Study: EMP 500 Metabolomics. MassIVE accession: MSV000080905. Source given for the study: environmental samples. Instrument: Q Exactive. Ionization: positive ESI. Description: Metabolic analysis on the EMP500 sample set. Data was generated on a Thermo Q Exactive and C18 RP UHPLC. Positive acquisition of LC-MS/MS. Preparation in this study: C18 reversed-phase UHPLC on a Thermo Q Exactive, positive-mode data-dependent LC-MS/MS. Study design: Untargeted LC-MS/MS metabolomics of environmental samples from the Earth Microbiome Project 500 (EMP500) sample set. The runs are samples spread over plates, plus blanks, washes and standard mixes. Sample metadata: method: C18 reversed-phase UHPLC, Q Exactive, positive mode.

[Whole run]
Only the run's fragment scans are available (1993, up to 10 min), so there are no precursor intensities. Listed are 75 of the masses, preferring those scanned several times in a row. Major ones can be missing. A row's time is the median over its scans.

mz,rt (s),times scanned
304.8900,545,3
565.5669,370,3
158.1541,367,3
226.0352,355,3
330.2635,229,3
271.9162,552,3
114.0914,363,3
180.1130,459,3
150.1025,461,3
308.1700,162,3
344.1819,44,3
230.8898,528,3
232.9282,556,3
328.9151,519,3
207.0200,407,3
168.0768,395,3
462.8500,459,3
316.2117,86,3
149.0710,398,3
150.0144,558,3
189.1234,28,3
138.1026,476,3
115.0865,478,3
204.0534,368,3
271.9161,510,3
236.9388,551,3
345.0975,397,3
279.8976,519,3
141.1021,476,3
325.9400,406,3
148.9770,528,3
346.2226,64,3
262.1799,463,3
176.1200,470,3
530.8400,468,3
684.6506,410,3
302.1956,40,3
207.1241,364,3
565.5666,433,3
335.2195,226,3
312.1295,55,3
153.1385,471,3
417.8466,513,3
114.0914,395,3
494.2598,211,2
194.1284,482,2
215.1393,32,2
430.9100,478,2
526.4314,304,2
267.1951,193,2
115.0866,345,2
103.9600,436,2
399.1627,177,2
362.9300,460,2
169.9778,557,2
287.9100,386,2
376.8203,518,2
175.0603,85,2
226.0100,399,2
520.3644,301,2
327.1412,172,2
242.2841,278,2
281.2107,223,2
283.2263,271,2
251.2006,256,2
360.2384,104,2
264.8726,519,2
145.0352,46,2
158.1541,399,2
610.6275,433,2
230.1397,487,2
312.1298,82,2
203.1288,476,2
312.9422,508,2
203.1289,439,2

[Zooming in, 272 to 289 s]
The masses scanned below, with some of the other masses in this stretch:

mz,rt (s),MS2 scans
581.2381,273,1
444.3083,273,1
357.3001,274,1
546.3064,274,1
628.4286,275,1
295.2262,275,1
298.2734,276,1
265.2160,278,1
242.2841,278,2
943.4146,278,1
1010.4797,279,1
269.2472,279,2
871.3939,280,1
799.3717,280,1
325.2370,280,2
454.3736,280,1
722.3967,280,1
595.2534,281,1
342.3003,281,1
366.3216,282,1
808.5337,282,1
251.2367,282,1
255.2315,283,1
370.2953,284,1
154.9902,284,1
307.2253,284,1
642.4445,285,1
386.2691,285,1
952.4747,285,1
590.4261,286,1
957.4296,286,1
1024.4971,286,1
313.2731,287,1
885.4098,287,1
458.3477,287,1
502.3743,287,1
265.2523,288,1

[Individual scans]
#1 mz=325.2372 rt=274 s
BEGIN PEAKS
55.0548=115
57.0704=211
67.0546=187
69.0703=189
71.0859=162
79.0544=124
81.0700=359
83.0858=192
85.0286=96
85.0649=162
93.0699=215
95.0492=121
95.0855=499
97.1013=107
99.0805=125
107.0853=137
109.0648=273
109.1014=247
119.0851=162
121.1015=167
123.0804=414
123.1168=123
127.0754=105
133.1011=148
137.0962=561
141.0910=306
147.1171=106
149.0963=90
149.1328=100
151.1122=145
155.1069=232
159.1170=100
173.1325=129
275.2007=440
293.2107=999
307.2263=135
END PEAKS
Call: The ion is C19H33O4+. Estimated probability 1.00.
Peaks: m/z 55.0548 C4H7+ | m/z 57.0704 C4H9+ | m/z 67.0546 C5H7+ | m/z 69.0703 C5H9+ | m/z 71.0859 C5H11+ | m/z 79.0544 C6H7+ | m/z 81.0700 C6H9+ | m/z 83.0858 C6H11+ | m/z 85.0286 C4H5O2+ | m/z 85.0649 C5H9O+ | m/z 93.0699 C7H9+ | m/z 95.0492 C6H7O+ | m/z 95.0855 C7H11+ | m/z 97.1013 C7H13+ | m/z 99.0805 C6H11O+ | m/z 107.0853 C8H11+ | m/z 109.0648 C7H9O+ | m/z 109.1014 C8H13+ | m/z 119.0851 C9H11+ | m/z 121.1015 C9H13+ | m/z 123.0804 C8H11O+ | m/z 123.1168 C9H15+ | m/z 127.0754 C7H11O2+ (loss of C12H22O2) | m/z 133.1011 C10H13+ (loss of C9H20O4) | m/z 137.0962 C9H13O+ (loss of C10H20O3) | m/z 141.0910 C8H13O2+ (loss of C11H20O2) | m/z 147.1171 C11H15+ (loss of C8H18O4) | m/z 149.0963 C10H13O+ (loss of C9H20O3) | m/z 149.1328 C11H17+ (loss of C8H16O4) | m/z 151.1122 C10H15O+ (loss of C9H18O3) | m/z 155.1069 C9H15O2+ (loss of C10H18O2) | m/z 159.1170 C12H15+ | m/z 173.1325 C13H17+ | m/z 275.2007 C18H27O2+ | m/z 293.2107 C18H29O3+ (loss of CH4O) | m/z 307.2263 C19H31O3+ (loss of H2O)

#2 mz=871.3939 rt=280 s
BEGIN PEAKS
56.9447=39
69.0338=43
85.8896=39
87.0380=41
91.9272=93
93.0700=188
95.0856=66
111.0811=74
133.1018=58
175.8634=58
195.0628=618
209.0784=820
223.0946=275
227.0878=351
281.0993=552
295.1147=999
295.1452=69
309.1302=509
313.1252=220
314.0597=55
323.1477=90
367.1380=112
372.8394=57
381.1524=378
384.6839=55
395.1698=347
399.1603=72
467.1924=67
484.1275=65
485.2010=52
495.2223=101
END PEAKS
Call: Low-mass fragments fit 133.1018 C10H13+, 111.0811 C7H11O+, 95.0856 C7H11+, 93.0700 C7H9+.

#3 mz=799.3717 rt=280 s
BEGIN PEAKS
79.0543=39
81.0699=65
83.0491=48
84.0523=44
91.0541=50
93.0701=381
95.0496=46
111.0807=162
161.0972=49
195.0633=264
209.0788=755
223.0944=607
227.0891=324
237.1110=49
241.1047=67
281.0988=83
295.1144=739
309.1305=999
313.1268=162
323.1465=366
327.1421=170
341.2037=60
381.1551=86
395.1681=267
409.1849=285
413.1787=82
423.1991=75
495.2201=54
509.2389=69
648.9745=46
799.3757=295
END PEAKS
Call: Likely formula C37H60O17 ([M+Na]+, ion C37H60NaO17+). Estimated probability 0.89. Likely class: Carboxylic acids and derivatives. Another ion of the same compound would help confirm this.
Peaks: m/z 81.0699 C6H9+ | m/z 83.0491 C5H7O+ | m/z 91.0541 C7H7+ | m/z 93.0701 C7H9+ | m/z 95.0496 C6H7O+ | m/z 111.0807 C7H11O+ | m/z 161.0972 C11H13O+ | m/z 195.0633 C8H12NaO4+ | m/z 209.0788 C9H14NaO4+ | m/z 223.0944 C10H16NaO4+ | m/z 227.0891 C9H16NaO5+ | m/z 241.1047 C10H18NaO5+ | m/z 281.0988 C12H18NaO6+ | m/z 295.1144 C13H20NaO6+ | m/z 309.1305 C14H22NaO6+ | m/z 323.1465 C15H24NaO6+ | m/z 327.1421 C14H24NaO7+ | m/z 381.1551 C19H25O8+ | m/z 395.1681 C18H28NaO8+ | m/z 423.1991 C20H32NaO8+ | m/z 799.3757 C37H60NaO17+ precursor

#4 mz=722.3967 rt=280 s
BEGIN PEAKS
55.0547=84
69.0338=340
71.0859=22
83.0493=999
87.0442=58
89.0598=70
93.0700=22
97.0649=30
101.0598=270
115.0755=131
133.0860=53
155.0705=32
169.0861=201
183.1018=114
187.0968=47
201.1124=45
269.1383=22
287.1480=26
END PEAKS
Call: Likely formula C34H56O15 ([M+NH4]+, ion C34H60NO15+). Estimated probability 0.92.
Peaks: m/z 55.0547 C4H7+ | m/z 69.0338 C4H5O+ | m/z 83.0493 C5H7O+ | m/z 87.0442 C4H7O2+ | m/z 89.0598 C4H9O2+ | m/z 101.0598 C5H9O2+ | m/z 115.0755 C6H11O2+ | m/z 133.0860 C6H13O3+ | m/z 169.0861 C9H13O3+ | m/z 183.1018 C10H15O3+ | m/z 187.0968 C9H15O4+ | m/z 201.1124 C10H17O4+

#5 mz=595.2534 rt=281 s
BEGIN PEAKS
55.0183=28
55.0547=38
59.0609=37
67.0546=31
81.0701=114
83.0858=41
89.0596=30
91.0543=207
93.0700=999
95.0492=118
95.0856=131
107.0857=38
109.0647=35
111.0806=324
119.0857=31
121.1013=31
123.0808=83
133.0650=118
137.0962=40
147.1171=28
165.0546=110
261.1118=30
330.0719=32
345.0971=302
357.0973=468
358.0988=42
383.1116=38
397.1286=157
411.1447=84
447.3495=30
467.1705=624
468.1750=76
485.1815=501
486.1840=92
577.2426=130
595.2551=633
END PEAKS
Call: Best ion formula, uncertain: C33H39O10+. Estimated probability 0.85.
Peaks: m/z 81.0701 C6H9+ | m/z 83.0858 C6H11+ | m/z 91.0543 C7H7+ | m/z 93.0700 C7H9+ | m/z 95.0492 C6H7O+ | m/z 95.0856 C7H11+ | m/z 111.0806 C7H11O+ | m/z 123.0808 C8H11O+ | m/z 133.0650 C9H9O+ | m/z 165.0546 C9H9O3+ | m/z 345.0971 C18H17O7+ | m/z 357.0973 C19H17O7+ | m/z 397.1286 C22H21O7+ (loss of C11H18O3) | m/z 411.1447 C23H23O7+ (loss of C10H16O3) | m/z 467.1705 C26H27O8+ (loss of C7H12O2) | m/z 485.1815 C26H29O9+ (loss of C7H10O) | m/z 577.2426 C33H37O9+ (loss of H2O) | m/z 595.2551 C33H39O10+ precursor

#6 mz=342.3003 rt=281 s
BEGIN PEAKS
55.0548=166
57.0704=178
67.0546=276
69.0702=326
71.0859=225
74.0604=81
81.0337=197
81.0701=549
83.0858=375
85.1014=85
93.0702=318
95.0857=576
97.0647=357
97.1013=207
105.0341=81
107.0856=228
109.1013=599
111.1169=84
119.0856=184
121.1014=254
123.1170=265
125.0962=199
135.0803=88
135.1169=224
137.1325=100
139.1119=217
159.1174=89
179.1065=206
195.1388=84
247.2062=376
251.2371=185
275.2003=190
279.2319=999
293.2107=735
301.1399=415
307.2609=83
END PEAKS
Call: Likely formula C20H36O3 ([M+NH4]+, ion C20H40NO3+). Estimated probability 0.91.
Peaks: m/z 55.0548 C4H7+ | m/z 57.0704 C4H9+ | m/z 67.0546 C5H7+ | m/z 69.0702 C5H9+ | m/z 71.0859 C5H11+ | m/z 81.0337 C5H5O+ | m/z 81.0701 C6H9+ | m/z 83.0858 C6H11+ | m/z 85.1014 C6H13+ | m/z 93.0702 C7H9+ | m/z 95.0857 C7H11+ | m/z 97.0647 C6H9O+ | m/z 97.1013 C7H13+ | m/z 105.0341 C7H5O+ | m/z 107.0856 C8H11+ | m/z 109.1013 C8H13+ | m/z 111.1169 C8H15+ | m/z 119.0856 C9H11+ | m/z 121.1014 C9H13+ | m/z 123.1170 C9H15+ | m/z 125.0962 C8H13O+ | m/z 135.0803 C9H11O+ | m/z 135.1169 C10H15+ | m/z 137.1325 C10H17+ | m/z 139.1119 C9H15O+ | m/z 159.1174 C12H15+ | m/z 179.1065 C11H15O2+ | m/z 247.2062 C17H27O+ | m/z 251.2371 C17H31O+ (loss of C3H9NO2) | m/z 279.2319 C18H31O2+

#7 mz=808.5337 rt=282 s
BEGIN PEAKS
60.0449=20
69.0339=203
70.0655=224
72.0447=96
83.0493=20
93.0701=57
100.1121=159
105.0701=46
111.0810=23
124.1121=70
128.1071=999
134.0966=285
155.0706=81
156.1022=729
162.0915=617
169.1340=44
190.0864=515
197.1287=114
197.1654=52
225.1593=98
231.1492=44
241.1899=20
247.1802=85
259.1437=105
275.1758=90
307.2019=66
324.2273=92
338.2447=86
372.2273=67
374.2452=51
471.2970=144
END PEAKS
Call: Low-mass fragments fit 156.1022 C8H14NO2+, 155.0706 C8H11O3+, 134.0966 C9H12N+, 124.1121 C8H14N+, 100.1121 C6H14N+, 93.0701 C7H9+, 72.0447 C3H6NO+, 70.0655 C4H8N+, 69.0339 C4H5O+. Commonly read as 70.0655 (proline immonium), though other structures fit.

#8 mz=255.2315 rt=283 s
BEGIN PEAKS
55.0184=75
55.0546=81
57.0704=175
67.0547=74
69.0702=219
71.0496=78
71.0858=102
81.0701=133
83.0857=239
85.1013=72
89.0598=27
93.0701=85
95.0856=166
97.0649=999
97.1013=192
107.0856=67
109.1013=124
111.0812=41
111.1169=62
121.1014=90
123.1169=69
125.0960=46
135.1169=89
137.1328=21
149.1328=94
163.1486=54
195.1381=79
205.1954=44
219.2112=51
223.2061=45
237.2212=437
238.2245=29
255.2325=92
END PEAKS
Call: The ion is C16H31O2+. Estimated probability 1.00.
Peaks: m/z 55.0184 C3H3O+ | m/z 55.0546 C4H7+ | m/z 57.0704 C4H9+ (loss of C12H22O2) | m/z 67.0547 C5H7+ (loss of C11H24O2) | m/z 69.0702 C5H9+ (loss of C11H22O2) | m/z 71.0496 C4H7O+ (loss of C12H24O) | m/z 71.0858 C5H11+ (loss of C11H20O2) | m/z 81.0701 C6H9+ (loss of C10H22O2) | m/z 83.0857 C6H11+ (loss of C10H20O2) | m/z 85.1013 C6H13+ (loss of C10H18O2) | m/z 93.0701 C7H9+ | m/z 95.0856 C7H11+ (loss of C9H20O2) | m/z 97.0649 C6H9O+ (loss of C10H22O) | m/z 97.1013 C7H13+ (loss of C9H18O2) | m/z 107.0856 C8H11+ | m/z 109.1013 C8H13+ (loss of C8H18O2) | m/z 111.0812 C7H11O+ (loss of C9H20O) | m/z 111.1169 C8H15+ (loss of C8H16O2) | m/z 121.1014 C9H13+ | m/z 123.1169 C9H15+ (loss of C7H16O2) | m/z 125.0960 C8H13O+ (loss of C8H18O) | m/z 135.1169 C10H15+ | m/z 205.1954 C15H25+ | m/z 219.2112 C16H27+ (loss of 2 H2O) | m/z 223.2061 C15H27O+ (loss of CH4O) | m/z 237.2212 C16H29O+ (loss of H2O) | m/z 255.2325 C16H31O2+ precursor

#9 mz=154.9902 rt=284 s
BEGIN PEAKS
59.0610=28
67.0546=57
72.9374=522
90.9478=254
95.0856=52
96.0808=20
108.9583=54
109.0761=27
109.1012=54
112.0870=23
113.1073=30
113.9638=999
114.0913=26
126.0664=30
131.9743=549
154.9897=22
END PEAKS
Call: Reads as inorganic or metal-containing ion. Estimated probability 0.80.

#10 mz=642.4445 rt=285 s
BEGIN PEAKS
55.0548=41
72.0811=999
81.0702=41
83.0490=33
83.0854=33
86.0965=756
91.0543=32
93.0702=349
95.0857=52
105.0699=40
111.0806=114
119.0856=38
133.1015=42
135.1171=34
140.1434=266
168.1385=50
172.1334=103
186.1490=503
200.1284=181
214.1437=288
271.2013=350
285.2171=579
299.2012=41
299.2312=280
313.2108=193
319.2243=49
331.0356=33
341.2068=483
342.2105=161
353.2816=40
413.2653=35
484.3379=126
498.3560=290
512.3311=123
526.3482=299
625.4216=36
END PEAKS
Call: Low-mass fragments fit 140.1434 C9H18N+, 111.0806 C7H11O+, 95.0857 C7H11+, 93.0702 C7H9+, 86.0965 C5H12N+, 72.0811 C4H10N+. Commonly read as 86.0965 (leucine or isoleucine immonium), though other structures fit.

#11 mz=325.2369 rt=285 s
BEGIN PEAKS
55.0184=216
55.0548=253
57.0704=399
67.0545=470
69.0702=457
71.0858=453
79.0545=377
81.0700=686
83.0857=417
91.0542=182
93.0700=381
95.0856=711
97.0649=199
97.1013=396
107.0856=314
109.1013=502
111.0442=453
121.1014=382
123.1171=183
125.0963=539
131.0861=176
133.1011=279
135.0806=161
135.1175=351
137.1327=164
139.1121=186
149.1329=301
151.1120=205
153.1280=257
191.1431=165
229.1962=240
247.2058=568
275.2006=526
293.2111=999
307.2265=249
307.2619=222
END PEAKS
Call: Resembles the [M+H]+ spectrum of FA 18:3;O (m/z 295.2268); the precursor differs by +CH2O. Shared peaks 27, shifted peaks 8. Formula C19H32O4, [M+H]+. Treat the relationship as a lead only.
Peaks: m/z 55.0548 C4H7+ | m/z 57.0704 C4H9+ | m/z 67.0545 C5H7+ | m/z 69.0702 C5H9+ | m/z 71.0858 C5H11+ | m/z 79.0545 C6H7+ | m/z 81.0700 C6H9+ | m/z 83.0857 C6H11+ | m/z 91.0542 C7H7+ | m/z 93.0700 C7H9+ | m/z 95.0856 C7H11+ | m/z 97.0649 C6H9O+ | m/z 97.1013 C7H13+ | m/z 107.0856 C8H11+ | m/z 109.1013 C8H13+ | m/z 111.0442 C6H7O2+ | m/z 121.1014 C9H13+ | m/z 123.1171 C9H15+ | m/z 125.0963 C8H13O+ | m/z 131.0861 C10H11+ | m/z 133.1011 C10H13+ (loss of C9H20O4) | m/z 135.0806 C9H11O+ (loss of C10H22O3) | m/z 135.1175 C10H15+ (loss of C9H18O4) | m/z 139.1121 C9H15O+ (loss of C10H18O3) | m/z 149.1329 C11H17+ (loss of C8H16O4) | m/z 151.1120 C10H15O+ (loss of C9H18O3) | m/z 153.1280 C10H17O+ (loss of C9H16O3) | m/z 191.1431 C13H19O+ (loss of C6H14O3) | m/z 307.2265 C19H31O3+ (loss of H2O)

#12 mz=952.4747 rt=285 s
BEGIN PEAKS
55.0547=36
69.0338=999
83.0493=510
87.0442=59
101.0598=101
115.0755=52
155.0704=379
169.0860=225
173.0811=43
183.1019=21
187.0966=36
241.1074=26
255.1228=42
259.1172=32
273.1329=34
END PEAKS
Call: Low-mass fragments fit 87.0442 C4H7O2+, 83.0493 C5H7O+, 69.0338 C4H5O+.

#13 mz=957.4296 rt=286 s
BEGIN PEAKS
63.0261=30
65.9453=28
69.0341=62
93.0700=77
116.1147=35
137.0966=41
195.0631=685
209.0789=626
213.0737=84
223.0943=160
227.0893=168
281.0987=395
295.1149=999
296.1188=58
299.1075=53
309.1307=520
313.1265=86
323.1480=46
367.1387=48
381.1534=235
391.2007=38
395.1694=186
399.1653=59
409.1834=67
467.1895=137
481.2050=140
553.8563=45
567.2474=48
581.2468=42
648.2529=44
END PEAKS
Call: Low-mass fragments fit 93.0700 C7H9+, 69.0341 C4H5O+.

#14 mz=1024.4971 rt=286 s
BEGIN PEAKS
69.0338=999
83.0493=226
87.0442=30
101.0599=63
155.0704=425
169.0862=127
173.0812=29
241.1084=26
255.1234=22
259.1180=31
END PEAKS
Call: Low-mass fragments fit 101.0599 C5H9O2+, 83.0493 C5H7O+, 69.0338 C4H5O+.

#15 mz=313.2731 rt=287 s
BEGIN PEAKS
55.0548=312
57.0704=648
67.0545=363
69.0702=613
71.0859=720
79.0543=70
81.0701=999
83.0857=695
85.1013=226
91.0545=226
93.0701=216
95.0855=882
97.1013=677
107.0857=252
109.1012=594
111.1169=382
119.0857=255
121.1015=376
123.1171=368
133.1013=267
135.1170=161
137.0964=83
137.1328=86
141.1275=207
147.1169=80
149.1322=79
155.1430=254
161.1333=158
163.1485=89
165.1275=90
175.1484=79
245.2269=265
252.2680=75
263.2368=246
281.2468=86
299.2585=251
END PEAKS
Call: The ion is C19H37O3+. Estimated probability 1.00. Likely class: Fatty Acyls.
Peaks: m/z 55.0548 C4H7+ | m/z 57.0704 C4H9+ | m/z 67.0545 C5H7+ | m/z 69.0702 C5H9+ | m/z 71.0859 C5H11+ | m/z 79.0543 C6H7+ | m/z 81.0701 C6H9+ | m/z 83.0857 C6H11+ | m/z 85.1013 C6H13+ | m/z 91.0545 C7H7+ | m/z 93.0701 C7H9+ | m/z 95.0855 C7H11+ | m/z 97.1013 C7H13+ | m/z 107.0857 C8H11+ | m/z 109.1012 C8H13+ | m/z 111.1169 C8H15+ | m/z 119.0857 C9H11+ | m/z 121.1015 C9H13+ | m/z 123.1171 C9H15+ (loss of C10H22O3) | m/z 133.1013 C10H13+ | m/z 135.1170 C10H15+ | m/z 137.0964 C9H13O+ | m/z 137.1328 C10H17+ (loss of C9H20O3) | m/z 141.1275 C9H17O+ (loss of C10H20O2) | m/z 147.1169 C11H15+ | m/z 149.1322 C11H17+ | m/z 155.1430 C10H19O+ (loss of C9H18O2) | m/z 161.1333 C12H17+ | m/z 163.1485 C12H19+ | m/z 165.1275 C11H17O+ | m/z 245.2269 C18H29+ | m/z 263.2368 C18H31O+ | m/z 281.2468 C18H33O2+ (loss of CH4O) | m/z 299.2585 C18H35O3+ (loss of CH2)

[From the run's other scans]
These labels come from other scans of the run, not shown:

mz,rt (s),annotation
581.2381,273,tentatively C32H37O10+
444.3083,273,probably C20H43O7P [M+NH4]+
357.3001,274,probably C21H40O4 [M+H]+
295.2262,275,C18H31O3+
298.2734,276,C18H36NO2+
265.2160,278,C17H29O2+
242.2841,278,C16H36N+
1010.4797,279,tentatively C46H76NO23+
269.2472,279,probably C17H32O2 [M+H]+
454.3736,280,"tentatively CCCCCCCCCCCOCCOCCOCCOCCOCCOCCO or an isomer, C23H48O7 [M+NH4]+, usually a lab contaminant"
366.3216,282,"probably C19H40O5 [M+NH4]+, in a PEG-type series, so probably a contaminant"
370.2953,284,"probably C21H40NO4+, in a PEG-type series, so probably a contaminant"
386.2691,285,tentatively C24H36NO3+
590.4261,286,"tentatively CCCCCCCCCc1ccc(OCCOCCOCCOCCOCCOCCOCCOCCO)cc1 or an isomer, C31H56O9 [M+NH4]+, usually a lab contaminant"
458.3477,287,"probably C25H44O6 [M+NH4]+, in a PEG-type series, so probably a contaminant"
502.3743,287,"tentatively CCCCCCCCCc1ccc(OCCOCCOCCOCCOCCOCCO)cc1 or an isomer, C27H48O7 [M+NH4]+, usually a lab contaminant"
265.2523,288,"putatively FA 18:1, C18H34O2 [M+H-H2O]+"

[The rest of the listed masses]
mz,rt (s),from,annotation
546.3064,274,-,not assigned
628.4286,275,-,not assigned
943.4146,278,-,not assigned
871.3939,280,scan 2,not assigned
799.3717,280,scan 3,probably C37H60O17 [M+Na]+
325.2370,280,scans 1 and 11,probably C19H32O4 [M+H]+
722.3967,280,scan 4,probably C34H56O15 [M+NH4]+
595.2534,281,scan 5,tentatively C33H39O10+
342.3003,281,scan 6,probably C20H36O3 [M+NH4]+
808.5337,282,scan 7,not assigned
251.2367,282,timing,probably [M+H-H2O]+ of the molecule that gives 269.2472 (C17H32O2)
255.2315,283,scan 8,C16H31O2+
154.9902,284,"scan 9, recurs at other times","probably an inorganic or metal-containing ion (perhaps background, or a peak's tail)"
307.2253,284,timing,probably [M+H-H2O]+ of the molecule that gives 325.2370 (C19H32O4)
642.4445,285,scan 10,not assigned
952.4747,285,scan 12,not assigned
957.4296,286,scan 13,not assigned
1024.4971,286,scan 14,not assigned
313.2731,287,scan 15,C19H37O3+
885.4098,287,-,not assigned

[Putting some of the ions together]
- At 279 s, 2 masses probably come from one molecule, C17H32O2: 269.2472 [M+H]+ and 251.2367 [M+H-H2O]+.
- At 280 s, 2 masses probably come from one molecule, C19H32O4: 325.2370 [M+H]+ and 307.2253 [M+H-H2O]+.